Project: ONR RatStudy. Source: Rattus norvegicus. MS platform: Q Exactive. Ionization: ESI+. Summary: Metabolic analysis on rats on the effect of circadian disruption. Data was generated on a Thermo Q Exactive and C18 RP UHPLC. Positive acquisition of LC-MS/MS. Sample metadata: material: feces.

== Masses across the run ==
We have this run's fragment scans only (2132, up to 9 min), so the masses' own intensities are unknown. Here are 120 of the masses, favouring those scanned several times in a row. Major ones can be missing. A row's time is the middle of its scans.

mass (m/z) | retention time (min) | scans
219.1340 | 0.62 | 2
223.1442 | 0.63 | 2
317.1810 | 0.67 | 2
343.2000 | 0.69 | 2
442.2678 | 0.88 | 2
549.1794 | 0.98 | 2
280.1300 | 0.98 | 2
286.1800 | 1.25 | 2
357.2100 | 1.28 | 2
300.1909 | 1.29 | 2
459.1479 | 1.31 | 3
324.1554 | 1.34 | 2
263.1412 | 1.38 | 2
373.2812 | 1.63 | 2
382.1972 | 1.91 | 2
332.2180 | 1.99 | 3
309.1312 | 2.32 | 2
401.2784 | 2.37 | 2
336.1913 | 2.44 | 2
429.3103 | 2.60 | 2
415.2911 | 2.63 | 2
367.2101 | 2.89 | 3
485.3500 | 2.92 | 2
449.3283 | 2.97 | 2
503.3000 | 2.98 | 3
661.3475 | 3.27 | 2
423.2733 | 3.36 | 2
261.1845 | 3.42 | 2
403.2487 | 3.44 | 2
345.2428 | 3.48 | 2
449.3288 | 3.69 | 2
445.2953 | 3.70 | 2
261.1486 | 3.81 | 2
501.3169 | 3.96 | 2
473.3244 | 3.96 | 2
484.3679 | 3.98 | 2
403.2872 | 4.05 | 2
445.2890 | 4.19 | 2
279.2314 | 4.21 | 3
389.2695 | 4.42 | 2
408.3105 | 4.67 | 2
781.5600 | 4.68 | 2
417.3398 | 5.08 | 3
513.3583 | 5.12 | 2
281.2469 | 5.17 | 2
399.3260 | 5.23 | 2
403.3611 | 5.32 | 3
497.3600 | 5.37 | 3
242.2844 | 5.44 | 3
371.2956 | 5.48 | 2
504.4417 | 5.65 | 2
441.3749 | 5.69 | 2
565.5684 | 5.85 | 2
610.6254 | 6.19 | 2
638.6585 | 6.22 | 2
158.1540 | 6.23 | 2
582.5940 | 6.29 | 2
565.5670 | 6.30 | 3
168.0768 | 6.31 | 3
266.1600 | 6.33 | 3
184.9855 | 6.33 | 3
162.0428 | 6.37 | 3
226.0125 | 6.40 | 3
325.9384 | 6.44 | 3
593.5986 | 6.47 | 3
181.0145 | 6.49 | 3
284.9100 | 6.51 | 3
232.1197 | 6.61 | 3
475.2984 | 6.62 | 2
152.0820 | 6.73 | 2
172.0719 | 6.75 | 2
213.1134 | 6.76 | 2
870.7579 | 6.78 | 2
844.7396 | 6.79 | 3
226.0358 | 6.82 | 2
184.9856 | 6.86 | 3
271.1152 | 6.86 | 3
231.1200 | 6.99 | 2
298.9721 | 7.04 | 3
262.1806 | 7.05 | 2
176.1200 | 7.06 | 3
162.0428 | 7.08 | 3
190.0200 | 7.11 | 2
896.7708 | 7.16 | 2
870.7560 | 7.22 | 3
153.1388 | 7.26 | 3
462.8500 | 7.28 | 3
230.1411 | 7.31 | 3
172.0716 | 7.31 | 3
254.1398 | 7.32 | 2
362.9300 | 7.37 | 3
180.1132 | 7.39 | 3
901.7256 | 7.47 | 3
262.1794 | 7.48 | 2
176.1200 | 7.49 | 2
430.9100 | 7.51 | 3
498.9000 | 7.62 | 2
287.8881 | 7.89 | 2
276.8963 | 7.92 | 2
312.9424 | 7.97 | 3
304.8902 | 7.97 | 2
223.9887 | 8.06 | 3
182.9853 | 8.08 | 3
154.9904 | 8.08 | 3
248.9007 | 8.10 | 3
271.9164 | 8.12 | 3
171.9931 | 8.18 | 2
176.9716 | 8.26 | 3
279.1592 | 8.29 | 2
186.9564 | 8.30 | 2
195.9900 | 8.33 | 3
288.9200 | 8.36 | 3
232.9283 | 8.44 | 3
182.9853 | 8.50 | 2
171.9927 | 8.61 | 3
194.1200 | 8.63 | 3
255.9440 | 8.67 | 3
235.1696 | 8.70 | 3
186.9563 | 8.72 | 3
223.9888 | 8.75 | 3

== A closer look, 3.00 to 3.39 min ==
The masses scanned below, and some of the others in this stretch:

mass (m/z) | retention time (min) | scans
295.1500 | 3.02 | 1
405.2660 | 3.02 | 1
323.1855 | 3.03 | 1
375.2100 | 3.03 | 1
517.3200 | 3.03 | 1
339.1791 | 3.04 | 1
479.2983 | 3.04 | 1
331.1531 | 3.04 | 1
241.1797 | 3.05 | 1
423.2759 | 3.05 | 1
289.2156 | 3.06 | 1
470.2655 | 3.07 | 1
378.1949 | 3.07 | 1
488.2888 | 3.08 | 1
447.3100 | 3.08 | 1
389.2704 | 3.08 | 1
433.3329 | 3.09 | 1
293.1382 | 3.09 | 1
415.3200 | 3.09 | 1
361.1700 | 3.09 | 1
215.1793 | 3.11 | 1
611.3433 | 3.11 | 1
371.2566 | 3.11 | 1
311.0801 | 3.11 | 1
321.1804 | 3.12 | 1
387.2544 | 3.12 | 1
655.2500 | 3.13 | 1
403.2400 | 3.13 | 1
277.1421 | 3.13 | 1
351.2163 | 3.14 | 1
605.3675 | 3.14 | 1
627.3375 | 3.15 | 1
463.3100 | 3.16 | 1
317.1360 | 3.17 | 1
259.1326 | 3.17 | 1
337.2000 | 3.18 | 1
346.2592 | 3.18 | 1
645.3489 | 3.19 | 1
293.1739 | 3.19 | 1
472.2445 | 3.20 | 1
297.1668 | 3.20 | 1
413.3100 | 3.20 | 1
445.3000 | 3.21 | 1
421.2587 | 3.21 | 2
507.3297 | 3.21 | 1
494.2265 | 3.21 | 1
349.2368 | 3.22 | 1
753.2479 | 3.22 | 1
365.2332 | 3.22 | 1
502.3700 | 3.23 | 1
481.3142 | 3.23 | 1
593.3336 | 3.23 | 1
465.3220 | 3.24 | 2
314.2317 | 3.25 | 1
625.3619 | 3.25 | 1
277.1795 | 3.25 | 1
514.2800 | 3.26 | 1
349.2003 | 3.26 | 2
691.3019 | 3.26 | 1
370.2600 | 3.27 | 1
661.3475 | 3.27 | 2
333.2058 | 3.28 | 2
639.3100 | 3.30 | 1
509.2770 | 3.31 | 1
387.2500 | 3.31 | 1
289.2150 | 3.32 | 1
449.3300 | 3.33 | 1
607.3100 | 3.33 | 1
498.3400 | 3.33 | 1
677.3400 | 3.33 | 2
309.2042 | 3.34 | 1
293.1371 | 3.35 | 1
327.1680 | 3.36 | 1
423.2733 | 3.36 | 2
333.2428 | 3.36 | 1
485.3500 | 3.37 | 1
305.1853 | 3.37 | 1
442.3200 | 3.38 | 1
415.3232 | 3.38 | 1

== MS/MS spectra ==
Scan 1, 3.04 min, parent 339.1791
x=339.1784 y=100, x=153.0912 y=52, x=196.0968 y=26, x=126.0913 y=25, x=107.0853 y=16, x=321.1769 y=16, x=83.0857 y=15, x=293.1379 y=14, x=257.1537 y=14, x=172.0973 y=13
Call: Losses from the precursor: C2H6O to 293.1379. Fragments with one fitting formula: 172.0973 C8H14NO3+, 107.0853 C8H11+, 83.0857 C6H11+.

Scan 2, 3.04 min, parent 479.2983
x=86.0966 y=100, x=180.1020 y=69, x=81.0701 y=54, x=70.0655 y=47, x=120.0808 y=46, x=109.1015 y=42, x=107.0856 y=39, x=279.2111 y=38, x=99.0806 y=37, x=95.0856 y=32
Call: Fragments with one fitting formula: 120.0808 C8H10N+, 109.1015 C8H13+, 107.0856 C8H11+, 95.0856 C7H11+, 86.0966 C5H12N+, 81.0701 C6H9+, 70.0655 C4H8N+. Possible markers: 120.0808 (phenylalanine immonium), 86.0966 (leucine or isoleucine immonium), 70.0655 (proline immonium).

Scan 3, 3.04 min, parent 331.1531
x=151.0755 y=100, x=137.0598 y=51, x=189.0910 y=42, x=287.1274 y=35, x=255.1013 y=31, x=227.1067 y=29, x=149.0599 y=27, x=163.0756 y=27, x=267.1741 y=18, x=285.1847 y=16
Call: The ion is C19H23O5+.
Peak formulas, by exact mass: m/z 287.1274 C17H19O4+; m/z 255.1013 C16H15O3+; m/z 227.1067 C15H15O2+; m/z 189.0910 C12H13O2+; m/z 163.0756 C10H11O2+; m/z 151.0755 C9H11O2+; m/z 149.0599 C9H9O2+; m/z 137.0598 C8H9O2+

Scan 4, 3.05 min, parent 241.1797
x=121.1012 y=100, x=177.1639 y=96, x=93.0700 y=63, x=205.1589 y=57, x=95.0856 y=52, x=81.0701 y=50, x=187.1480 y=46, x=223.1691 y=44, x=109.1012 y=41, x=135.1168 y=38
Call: The ion is C14H25O3+.
Peak formulas, by exact mass: m/z 223.1691 C14H23O2+; m/z 205.1589 C14H21O+; m/z 187.1480 C14H19+; m/z 177.1639 C13H21+; m/z 135.1168 C10H15+; m/z 121.1012 C9H13+; m/z 109.1012 C8H13+; m/z 95.0856 C7H11+; m/z 93.0700 C7H9+; m/z 81.0701 C6H9+

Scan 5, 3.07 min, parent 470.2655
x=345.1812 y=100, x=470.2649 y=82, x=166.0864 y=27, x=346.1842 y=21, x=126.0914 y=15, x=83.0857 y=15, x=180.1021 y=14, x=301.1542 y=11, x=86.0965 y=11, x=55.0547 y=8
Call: The ion is C26H36N3O5+. Possibly formed in the source.
Peak formulas, by exact mass: m/z 470.2649 C26H36N3O5+ (precursor); m/z 345.1812 C19H25N2O4+; m/z 301.1542 C17H21N2O3+; m/z 180.1021 C10H14NO2+; m/z 166.0864 C9H12NO2+; m/z 126.0914 C7H12NO+; m/z 86.0965 C5H12N+; m/z 83.0857 C6H11+; m/z 55.0547 C4H7+

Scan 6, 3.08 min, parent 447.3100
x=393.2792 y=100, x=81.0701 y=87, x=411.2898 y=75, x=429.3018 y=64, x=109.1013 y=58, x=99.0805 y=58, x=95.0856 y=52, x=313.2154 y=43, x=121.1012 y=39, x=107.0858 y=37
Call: Losses from the precursor: 2 H2O to 411.2898, 3 H2O to 393.2792. Fragments with one fitting formula: 121.1012 C9H13+, 109.1013 C8H13+, 107.0858 C8H11+, 95.0856 C7H11+, 81.0701 C6H9+.

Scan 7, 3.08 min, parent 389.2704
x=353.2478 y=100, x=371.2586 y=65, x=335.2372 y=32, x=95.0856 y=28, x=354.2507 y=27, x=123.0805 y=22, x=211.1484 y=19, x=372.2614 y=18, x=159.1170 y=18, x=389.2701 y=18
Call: Level 4: C24H37O4+.
Peak formulas, by exact mass: m/z 389.2701 C24H37O4+ (precursor); m/z 371.2586 C24H35O3+; m/z 353.2478 C24H33O2+; m/z 335.2372 C24H31O+; m/z 211.1484 C16H19+; m/z 159.1170 C12H15+; m/z 123.0805 C8H11O+; m/z 95.0856 C7H11+

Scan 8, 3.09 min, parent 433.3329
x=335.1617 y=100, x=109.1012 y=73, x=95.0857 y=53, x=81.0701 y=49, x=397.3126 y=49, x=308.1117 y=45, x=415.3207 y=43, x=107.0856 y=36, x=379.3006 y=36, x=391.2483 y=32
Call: Losses from the precursor: H2O to 415.3207, 2 H2O to 397.3126, 3 H2O to 379.3006. Fragments with one fitting formula: 109.1012 C8H13+, 107.0856 C8H11+, 95.0857 C7H11+, 81.0701 C6H9+.

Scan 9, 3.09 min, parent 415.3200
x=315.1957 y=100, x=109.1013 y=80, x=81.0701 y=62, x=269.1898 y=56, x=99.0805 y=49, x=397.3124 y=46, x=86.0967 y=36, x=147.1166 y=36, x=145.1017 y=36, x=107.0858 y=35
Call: Fragments with one fitting formula: 147.1166 C11H15+, 145.1017 C11H13+, 109.1013 C8H13+, 107.0858 C8H11+, 86.0967 C5H12N+, 81.0701 C6H9+. Possible markers: 86.0967 (leucine or isoleucine immonium).

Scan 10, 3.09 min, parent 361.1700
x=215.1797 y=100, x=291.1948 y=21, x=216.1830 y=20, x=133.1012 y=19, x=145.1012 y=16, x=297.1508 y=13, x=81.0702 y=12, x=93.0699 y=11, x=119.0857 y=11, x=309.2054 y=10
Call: Fragments with one fitting formula: 145.1012 C11H13+, 133.1012 C10H13+, 119.0857 C9H11+, 93.0699 C7H9+, 81.0702 C6H9+.

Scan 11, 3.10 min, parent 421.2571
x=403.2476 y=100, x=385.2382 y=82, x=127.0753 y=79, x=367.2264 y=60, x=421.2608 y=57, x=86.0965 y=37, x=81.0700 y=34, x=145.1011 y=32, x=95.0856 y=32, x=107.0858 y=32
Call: Losses from the precursor: H2O to 403.2476, 3 H2O to 367.2264. Fragments with one fitting formula: 145.1011 C11H13+, 107.0858 C8H11+, 95.0856 C7H11+, 86.0965 C5H12N+, 81.0700 C6H9+. Possible markers: 86.0965 (leucine or isoleucine immonium).

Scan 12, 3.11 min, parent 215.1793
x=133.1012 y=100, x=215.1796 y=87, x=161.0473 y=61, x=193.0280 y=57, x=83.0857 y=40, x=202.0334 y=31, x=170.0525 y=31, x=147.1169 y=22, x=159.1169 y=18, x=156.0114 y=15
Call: The ion is C16H23+. A better scan would help confirm this.
Peak formulas, by exact mass: m/z 215.1796 C16H23+ (precursor); m/z 159.1169 C12H15+; m/z 147.1169 C11H15+; m/z 133.1012 C10H13+; m/z 83.0857 C6H11+

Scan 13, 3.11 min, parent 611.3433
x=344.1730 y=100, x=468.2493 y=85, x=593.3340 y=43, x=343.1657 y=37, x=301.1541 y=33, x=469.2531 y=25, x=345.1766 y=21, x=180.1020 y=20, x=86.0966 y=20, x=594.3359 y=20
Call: Ion C33H47N4O7+, likely [M+H]+ of C33H46N4O7; structure open.
Peak formulas, by exact mass: m/z 593.3340 C33H45N4O6+; m/z 468.2493 C26H34N3O5+; m/z 344.1730 C19H24N2O4+•; m/z 343.1657 C19H23N2O4+; m/z 301.1541 C17H21N2O3+; m/z 180.1020 C10H14NO2+; m/z 86.0966 C5H12N+

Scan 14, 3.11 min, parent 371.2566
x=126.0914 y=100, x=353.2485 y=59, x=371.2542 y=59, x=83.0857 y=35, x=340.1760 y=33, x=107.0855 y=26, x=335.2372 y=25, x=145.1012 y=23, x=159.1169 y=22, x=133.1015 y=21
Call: Losses from the precursor: 2 H2O to 335.2372. Fragments with one fitting formula: 159.1169 C12H15+, 145.1012 C11H13+, 133.1015 C10H13+, 107.0855 C8H11+, 83.0857 C6H11+.

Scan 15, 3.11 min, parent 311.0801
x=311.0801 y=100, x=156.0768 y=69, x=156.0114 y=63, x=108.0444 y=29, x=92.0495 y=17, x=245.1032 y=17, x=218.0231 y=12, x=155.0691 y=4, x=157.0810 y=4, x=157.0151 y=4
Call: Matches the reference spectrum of Sulfadimethoxine. Formula C12H14N4O4S, ion [M+H]+, structure COc1cc(NS(=O)(=O)c2ccc(N)cc2)nc(OC)n1. Ambiguous: Sulfadoxine (COc1ncnc(NS(=O)(=O)c2ccc(N)cc2)c1OC) fits too.
Peak formulas, by exact mass: m/z 311.0801 C12H15N4O4S+ (precursor); m/z 245.1032 C12H13N4O2+; m/z 218.0231 C6H8N3O4S+; m/z 156.0768 C6H10N3O2+; m/z 156.0114 C6H6NO2S+; m/z 108.0444 C6H6NO+; m/z 92.0495 C6H6N+

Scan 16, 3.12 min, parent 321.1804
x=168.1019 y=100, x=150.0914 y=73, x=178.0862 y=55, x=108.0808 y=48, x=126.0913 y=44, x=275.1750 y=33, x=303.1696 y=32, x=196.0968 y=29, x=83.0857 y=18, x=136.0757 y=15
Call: Ion C17H25N2O4+, likely [M+H]+ of C17H24N2O4; structure open.
Peak formulas, by exact mass: m/z 303.1696 C17H23N2O3+; m/z 275.1750 C16H23N2O2+; m/z 196.0968 C10H14NO3+; m/z 178.0862 C10H12NO2+; m/z 168.1019 C9H14NO2+; m/z 150.0914 C9H12NO+; m/z 136.0757 C8H10NO+; m/z 126.0913 C7H12NO+; m/z 108.0808 C7H10N+; m/z 83.0857 C6H11+

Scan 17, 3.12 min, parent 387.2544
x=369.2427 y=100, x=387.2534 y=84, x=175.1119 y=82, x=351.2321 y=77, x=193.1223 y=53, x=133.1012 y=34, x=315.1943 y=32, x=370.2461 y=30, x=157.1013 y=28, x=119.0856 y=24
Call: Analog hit: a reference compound | CC(CCC(=O)O)C1CCC2C3C(=O)CC4CC(=O)CCC4(C)C3CCC12C | [M+H-H2O]+ | delta +15.9949 | +O. That gives C24H35O4+. The formula is firmer than the structure.
Peak formulas, by exact mass: m/z 387.2534 C24H35O4+ (precursor); m/z 369.2427 C24H33O3+; m/z 351.2321 C24H31O2+; m/z 193.1223 C12H17O2+; m/z 175.1119 C12H15O+; m/z 157.1013 C12H13+; m/z 133.1012 C10H13+; m/z 119.0856 C9H11+

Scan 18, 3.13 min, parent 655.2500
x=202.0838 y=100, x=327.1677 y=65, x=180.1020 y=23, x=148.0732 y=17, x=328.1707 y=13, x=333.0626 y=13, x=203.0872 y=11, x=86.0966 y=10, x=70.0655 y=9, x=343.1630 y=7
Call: Fragments with one fitting formula: 86.0966 C5H12N+, 70.0655 C4H8N+.

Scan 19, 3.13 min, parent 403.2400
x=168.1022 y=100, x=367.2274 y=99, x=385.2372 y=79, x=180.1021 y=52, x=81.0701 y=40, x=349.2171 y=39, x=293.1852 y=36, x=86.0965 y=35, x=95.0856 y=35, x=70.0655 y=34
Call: Fragments with one fitting formula: 95.0856 C7H11+, 86.0965 C5H12N+, 81.0701 C6H9+, 70.0655 C4H8N+. Possible markers: 86.0965 (leucine or isoleucine immonium), 70.0655 (proline immonium).

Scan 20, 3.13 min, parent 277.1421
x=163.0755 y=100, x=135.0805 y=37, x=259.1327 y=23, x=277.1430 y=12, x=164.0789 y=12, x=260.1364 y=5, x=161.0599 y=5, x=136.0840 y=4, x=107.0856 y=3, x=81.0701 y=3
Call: The ion is C16H21O4+.
Peak formulas, by exact mass: m/z 277.1430 C16H21O4+ (precursor); m/z 259.1327 C16H19O3+; m/z 163.0755 C10H11O2+; m/z 161.0599 C10H9O2+; m/z 135.0805 C9H11O+

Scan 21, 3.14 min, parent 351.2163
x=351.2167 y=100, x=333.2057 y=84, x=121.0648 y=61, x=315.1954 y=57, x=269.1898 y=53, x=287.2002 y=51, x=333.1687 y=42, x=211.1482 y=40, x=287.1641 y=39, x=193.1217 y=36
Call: The ion is C20H31O5+.
Peak formulas, by exact mass: m/z 351.2167 C20H31O5+ (precursor); m/z 333.2057 C20H29O4+; m/z 315.1954 C20H27O3+; m/z 287.2002 C19H27O2+; m/z 287.1641 C18H23O3+; m/z 269.1898 C19H25O+; m/z 193.1217 C12H17O2+; m/z 121.0648 C8H9O+

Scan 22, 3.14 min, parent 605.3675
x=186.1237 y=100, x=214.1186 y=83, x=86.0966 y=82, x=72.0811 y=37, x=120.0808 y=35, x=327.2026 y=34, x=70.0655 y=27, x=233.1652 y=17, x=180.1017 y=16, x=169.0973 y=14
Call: Ion C30H49N6O7+, likely [M+H]+ of C30H48N6O7; structure open.
Peak formulas, by exact mass: m/z 327.2026 C15H27N4O4+; m/z 233.1652 C14H21N2O+; m/z 214.1186 C9H16N3O3+; m/z 186.1237 C8H16N3O2+; m/z 180.1017 C10H14NO2+; m/z 169.0973 C8H13N2O2+; m/z 120.0808 C8H10N+; m/z 86.0966 C5H12N+; m/z 72.0811 C4H10N+; m/z 70.0655 C4H8N+

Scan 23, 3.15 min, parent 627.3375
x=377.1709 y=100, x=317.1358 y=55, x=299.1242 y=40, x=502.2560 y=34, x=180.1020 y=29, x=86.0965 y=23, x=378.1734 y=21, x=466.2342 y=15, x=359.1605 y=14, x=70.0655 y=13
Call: Ion C33H47N4O8+, likely [M+H]+ of C33H46N4O8; structure open.
Peak formulas, by exact mass: m/z 466.2342 C26H32N3O5+; m/z 377.1709 C19H25N2O6+; m/z 359.1605 C19H23N2O5+; m/z 317.1358 C13H21N2O7+; m/z 299.1242 C13H19N2O6+; m/z 180.1020 C10H14NO2+; m/z 86.0965 C5H12N+; m/z 70.0655 C4H8N+

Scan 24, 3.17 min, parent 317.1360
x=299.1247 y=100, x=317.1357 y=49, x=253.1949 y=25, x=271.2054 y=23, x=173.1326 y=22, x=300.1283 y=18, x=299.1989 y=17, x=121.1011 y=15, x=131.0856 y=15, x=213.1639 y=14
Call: Ion C16H22NaO5+, likely [M+Na]+ of C16H22O5; structure open.
Peak formulas, by exact mass: m/z 317.1357 C16H22NaO5+ (precursor); m/z 299.1247 C16H20NaO4+; m/z 173.1326 C13H17+; m/z 131.0856 C10H11+; m/z 121.1011 C9H13+

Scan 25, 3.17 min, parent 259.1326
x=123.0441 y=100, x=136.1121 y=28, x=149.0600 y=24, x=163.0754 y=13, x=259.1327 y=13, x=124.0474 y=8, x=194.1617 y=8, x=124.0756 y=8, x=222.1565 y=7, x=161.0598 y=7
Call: The ion is C16H19O3+.
Peak formulas, by exact mass: m/z 259.1327 C16H19O3+ (precursor); m/z 163.0754 C10H11O2+; m/z 161.0598 C10H9O2+; m/z 149.0600 C9H9O2+; m/z 123.0441 C7H7O2+

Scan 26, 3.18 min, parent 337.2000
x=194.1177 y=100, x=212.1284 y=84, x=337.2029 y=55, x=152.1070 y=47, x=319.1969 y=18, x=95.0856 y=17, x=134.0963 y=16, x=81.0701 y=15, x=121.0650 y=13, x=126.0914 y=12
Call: The ion is C19H29O5+. A better scan would help confirm this. Some main peaks are unassigned, so the spectrum may be mixed.

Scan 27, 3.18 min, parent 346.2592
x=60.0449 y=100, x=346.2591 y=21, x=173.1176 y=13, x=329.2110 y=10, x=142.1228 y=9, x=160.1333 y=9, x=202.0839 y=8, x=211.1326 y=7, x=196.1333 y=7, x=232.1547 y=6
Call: Best ion formula, uncertain: C18H36NO5+. A better scan would help confirm this.
Peak formulas, by exact mass: m/z 346.2591 C18H36NO5+ (precursor); m/z 232.1547 C11H22NO4+; m/z 173.1176 C9H17O3+; m/z 160.1333 C8H18NO2+; m/z 142.1228 C8H16NO+; m/z 60.0449 C2H6NO+

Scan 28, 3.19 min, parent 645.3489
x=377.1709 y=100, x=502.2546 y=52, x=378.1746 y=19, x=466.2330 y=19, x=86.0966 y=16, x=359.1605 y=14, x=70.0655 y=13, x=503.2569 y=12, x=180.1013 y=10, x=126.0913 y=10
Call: Ion C33H49N4O9+, likely [M+H]+ of C33H48N4O9; structure open.
Peak formulas, by exact mass: m/z 502.2546 C26H36N3O7+; m/z 466.2330 C26H32N3O5+; m/z 377.1709 C19H25N2O6+; m/z 359.1605 C19H23N2O5+; m/z 180.1013 C10H14NO2+; m/z 126.0913 C7H12NO+; m/z 86.0966 C5H12N+; m/z 70.0655 C4H8N+

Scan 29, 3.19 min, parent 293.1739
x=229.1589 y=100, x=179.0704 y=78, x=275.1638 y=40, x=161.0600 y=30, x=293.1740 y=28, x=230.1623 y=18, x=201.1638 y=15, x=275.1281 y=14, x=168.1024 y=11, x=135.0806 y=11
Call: Best ion formula, uncertain: C17H25O4+.
Peak formulas, by exact mass: m/z 293.1740 C17H25O4+ (precursor); m/z 275.1638 C17H23O3+; m/z 229.1589 C16H21O+; m/z 201.1638 C15H21+; m/z 179.0704 C10H11O3+; m/z 161.0600 C10H9O2+; m/z 135.0806 C9H11O+

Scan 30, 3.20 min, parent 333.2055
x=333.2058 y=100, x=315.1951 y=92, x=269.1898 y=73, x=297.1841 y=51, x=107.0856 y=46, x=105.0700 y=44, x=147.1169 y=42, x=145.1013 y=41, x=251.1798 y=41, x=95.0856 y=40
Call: The ion is C20H29O4+.
Peak formulas, by exact mass: m/z 333.2058 C20H29O4+ (precursor); m/z 315.1951 C20H27O3+; m/z 297.1841 C20H25O2+; m/z 269.1898 C19H25O+; m/z 251.1798 C19H23+; m/z 147.1169 C11H15+; m/z 145.1013 C11H13+; m/z 107.0856 C8H11+; m/z 105.0700 C8H9+; m/z 95.0856 C7H11+

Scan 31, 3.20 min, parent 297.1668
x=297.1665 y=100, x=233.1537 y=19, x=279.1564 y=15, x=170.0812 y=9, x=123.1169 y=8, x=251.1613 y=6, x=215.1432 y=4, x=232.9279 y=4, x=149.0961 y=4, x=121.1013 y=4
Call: Best ion formula, uncertain: C14H26NaO5+. A better scan would help confirm this.

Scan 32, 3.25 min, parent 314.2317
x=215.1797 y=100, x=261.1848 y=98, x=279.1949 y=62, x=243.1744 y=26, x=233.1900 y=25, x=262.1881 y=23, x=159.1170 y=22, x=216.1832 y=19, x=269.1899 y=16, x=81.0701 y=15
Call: The ion is C17H32NO4+.
Peak formulas, by exact mass: m/z 279.1949 C17H27O3+; m/z 261.1848 C17H25O2+; m/z 243.1744 C17H23O+; m/z 233.1900 C16H25O+; m/z 215.1797 C16H23+; m/z 159.1170 C12H15+; m/z 81.0701 C6H9+

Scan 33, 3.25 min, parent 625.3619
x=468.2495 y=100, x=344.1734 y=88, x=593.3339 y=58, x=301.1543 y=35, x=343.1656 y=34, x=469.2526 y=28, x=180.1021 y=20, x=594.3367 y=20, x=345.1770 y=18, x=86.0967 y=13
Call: Ion C34H49N4O7+, likely [M+H]+ of C34H48N4O7; structure open.
Peak formulas, by exact mass: m/z 593.3339 C33H45N4O6+; m/z 468.2495 C26H34N3O5+; m/z 344.1734 C19H24N2O4+•; m/z 343.1656 C19H23N2O4+; m/z 301.1543 C17H21N2O3+; m/z 180.1021 C10H14NO2+; m/z 86.0967 C5H12N+

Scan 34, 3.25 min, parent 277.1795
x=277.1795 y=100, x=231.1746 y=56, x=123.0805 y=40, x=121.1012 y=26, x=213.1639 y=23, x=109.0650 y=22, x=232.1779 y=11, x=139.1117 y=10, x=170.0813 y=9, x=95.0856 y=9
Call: The ion is C17H25O3+.
Peak formulas, by exact mass: m/z 277.1795 C17H25O3+ (precursor); m/z 231.1746 C16H23O+; m/z 213.1639 C16H21+; m/z 139.1117 C9H15O+; m/z 123.0805 C8H11O+; m/z 121.1012 C9H13+; m/z 109.0650 C7H9O+; m/z 95.0856 C7H11+

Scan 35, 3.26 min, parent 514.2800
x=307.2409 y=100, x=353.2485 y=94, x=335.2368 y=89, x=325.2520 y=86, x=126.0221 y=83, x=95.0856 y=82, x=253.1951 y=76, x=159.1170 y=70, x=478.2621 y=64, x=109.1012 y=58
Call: Ion C26H44NO7S+, likely [M+H]+ of C26H43NO7S; structure open.
Peak formulas, by exact mass: m/z 478.2621 C26H40NO5S+; m/z 353.2485 C24H33O2+; m/z 335.2368 C24H31O+; m/z 325.2520 C23H33O+; m/z 307.2409 C23H31+; m/z 253.1951 C19H25+; m/z 159.1170 C12H15+; m/z 126.0221 C2H8NO3S+; m/z 109.1012 C8H13+; m/z 95.0856 C7H11+
Chance of each structure for C26H43NO7S [M+H]+: 20% CC(=CCC(=O)NCCS(=O)(=O)O)C1CCC2C3C(O)C(O)C4CC(O)CCC4(C)C3CCC12C (in silico); 3% CC(C=CC(=O)NCCS(=O)(=O)O)C1CCC2C3C(O)CC4CC(O)CCC4(C)C3CC(O)C12C (in silico); 77% other

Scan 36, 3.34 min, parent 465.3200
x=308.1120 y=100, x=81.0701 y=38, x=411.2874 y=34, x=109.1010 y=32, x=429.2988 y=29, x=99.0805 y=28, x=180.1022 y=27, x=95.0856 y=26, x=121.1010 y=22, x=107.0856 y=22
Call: The ion is C27H45O6+. A better scan would help confirm this.
Peak formulas, by exact mass: m/z 429.2988 C27H41O4+; m/z 411.2874 C27H39O3+; m/z 121.1010 C9H13+; m/z 109.1010 C8H13+; m/z 107.0856 C8H11+; m/z 99.0805 C6H11O+; m/z 95.0856 C7H11+; m/z 81.0701 C6H9+

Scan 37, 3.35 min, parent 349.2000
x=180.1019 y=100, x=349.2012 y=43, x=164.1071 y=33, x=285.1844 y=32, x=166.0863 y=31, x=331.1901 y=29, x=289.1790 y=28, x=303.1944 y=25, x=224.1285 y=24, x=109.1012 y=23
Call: Best ion formula, uncertain: C20H29O5+.
Peak formulas, by exact mass: m/z 349.2012 C20H29O5+ (precursor); m/z 331.1901 C20H27O4+; m/z 303.1944 C19H27O3+; m/z 289.1790 C18H25O3+; m/z 285.1844 C19H25O2+; m/z 109.1012 C8H13+

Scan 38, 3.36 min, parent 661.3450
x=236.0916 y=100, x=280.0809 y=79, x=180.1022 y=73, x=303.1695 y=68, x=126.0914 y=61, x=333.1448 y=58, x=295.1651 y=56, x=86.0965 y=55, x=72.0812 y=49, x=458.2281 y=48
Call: Best ion formula, uncertain: C33H49N4O10+.
Peak formulas, by exact mass: m/z 458.2281 C24H32N3O6+; m/z 333.1448 C17H21N2O5+; m/z 303.1695 C17H23N2O3+; m/z 295.1651 C15H23N2O4+; m/z 280.0809 C13H14NO6+; m/z 236.0916 C12H14NO4+; m/z 180.1022 C10H14NO2+; m/z 126.0914 C7H12NO+; m/z 86.0965 C5H12N+; m/z 72.0812 C4H10N+

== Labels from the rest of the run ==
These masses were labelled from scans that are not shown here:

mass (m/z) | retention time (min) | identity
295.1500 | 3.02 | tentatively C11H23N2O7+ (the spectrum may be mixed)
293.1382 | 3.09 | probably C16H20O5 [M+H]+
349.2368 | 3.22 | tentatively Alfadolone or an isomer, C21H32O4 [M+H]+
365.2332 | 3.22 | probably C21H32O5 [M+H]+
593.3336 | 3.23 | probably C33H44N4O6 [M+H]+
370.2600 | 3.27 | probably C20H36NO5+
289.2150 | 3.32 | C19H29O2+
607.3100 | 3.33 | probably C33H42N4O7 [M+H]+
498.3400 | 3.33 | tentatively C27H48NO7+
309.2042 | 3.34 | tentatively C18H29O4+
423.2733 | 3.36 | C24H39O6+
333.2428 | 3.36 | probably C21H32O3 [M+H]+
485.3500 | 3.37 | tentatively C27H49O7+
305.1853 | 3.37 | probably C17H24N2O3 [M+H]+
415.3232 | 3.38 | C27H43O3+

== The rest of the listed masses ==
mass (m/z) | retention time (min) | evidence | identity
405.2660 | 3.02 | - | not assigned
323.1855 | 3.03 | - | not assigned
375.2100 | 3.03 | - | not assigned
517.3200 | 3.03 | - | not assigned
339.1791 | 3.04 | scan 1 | not assigned
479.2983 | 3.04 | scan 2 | not assigned
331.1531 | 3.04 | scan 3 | C19H23O5+
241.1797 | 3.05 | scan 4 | C14H25O3+
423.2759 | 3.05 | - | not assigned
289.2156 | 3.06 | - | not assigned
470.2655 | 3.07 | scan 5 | probably C26H36N3O5+
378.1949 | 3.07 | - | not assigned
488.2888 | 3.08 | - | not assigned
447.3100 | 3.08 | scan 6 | not assigned
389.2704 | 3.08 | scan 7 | C24H37O4+
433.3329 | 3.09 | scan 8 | not assigned
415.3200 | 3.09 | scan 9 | not assigned
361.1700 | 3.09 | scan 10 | not assigned
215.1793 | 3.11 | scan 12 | probably C16H23+
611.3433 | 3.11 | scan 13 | probably C33H46N4O7 [M+H]+
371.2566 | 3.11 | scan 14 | not assigned
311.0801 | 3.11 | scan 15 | putatively Sulfadimethoxine or an isomer, C12H14N4O4S [M+H]+, often an added standard
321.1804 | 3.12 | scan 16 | probably C17H24N2O4 [M+H]+
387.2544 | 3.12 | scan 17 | C24H35O4+
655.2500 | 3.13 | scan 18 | not assigned
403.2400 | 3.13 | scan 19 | not assigned
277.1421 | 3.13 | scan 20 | C16H21O4+
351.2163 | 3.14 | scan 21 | C20H31O5+
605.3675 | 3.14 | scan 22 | probably C30H48N6O7 [M+H]+
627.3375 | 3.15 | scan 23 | probably C33H46N4O8 [M+H]+
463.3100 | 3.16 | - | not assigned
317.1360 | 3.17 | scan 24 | probably C16H22O5 [M+Na]+
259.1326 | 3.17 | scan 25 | C16H19O3+
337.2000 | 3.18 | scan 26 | probably C19H29O5+ (the spectrum may be mixed)
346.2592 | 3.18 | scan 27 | tentatively C18H36NO5+
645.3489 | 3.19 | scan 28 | probably C33H48N4O9 [M+H]+
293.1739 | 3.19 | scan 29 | tentatively C17H25O4+
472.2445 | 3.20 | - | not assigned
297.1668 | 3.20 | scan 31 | tentatively C14H26NaO5+
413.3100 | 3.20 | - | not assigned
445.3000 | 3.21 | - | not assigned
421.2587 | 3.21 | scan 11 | not assigned
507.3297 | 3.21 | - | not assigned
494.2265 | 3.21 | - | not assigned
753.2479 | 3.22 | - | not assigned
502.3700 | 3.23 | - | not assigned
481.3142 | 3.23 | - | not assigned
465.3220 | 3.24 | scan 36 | probably C27H45O6+
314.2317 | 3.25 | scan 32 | C17H32NO4+
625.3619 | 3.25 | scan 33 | probably C34H48N4O7 [M+H]+
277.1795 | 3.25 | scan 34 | C17H25O3+
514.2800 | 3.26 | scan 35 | probably C26H43NO7S [M+H]+
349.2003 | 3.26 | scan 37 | tentatively C20H29O5+
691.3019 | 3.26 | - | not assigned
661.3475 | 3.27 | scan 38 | tentatively C33H49N4O10+
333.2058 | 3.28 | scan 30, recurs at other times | C20H29O4+ (perhaps background, or a peak's tail)
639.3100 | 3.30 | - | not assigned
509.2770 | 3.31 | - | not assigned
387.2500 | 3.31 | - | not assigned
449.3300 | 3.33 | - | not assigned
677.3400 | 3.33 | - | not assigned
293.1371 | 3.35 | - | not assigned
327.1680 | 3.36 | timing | probably [M+Na]+ of the molecule that gives 305.1853 (C17H24N2O3)
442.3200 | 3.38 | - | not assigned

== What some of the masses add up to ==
- At 3.37 min, 2 masses probably come from one molecule, C17H24N2O3: 305.1853 [M+H]+ and 327.1680 [M+Na]+.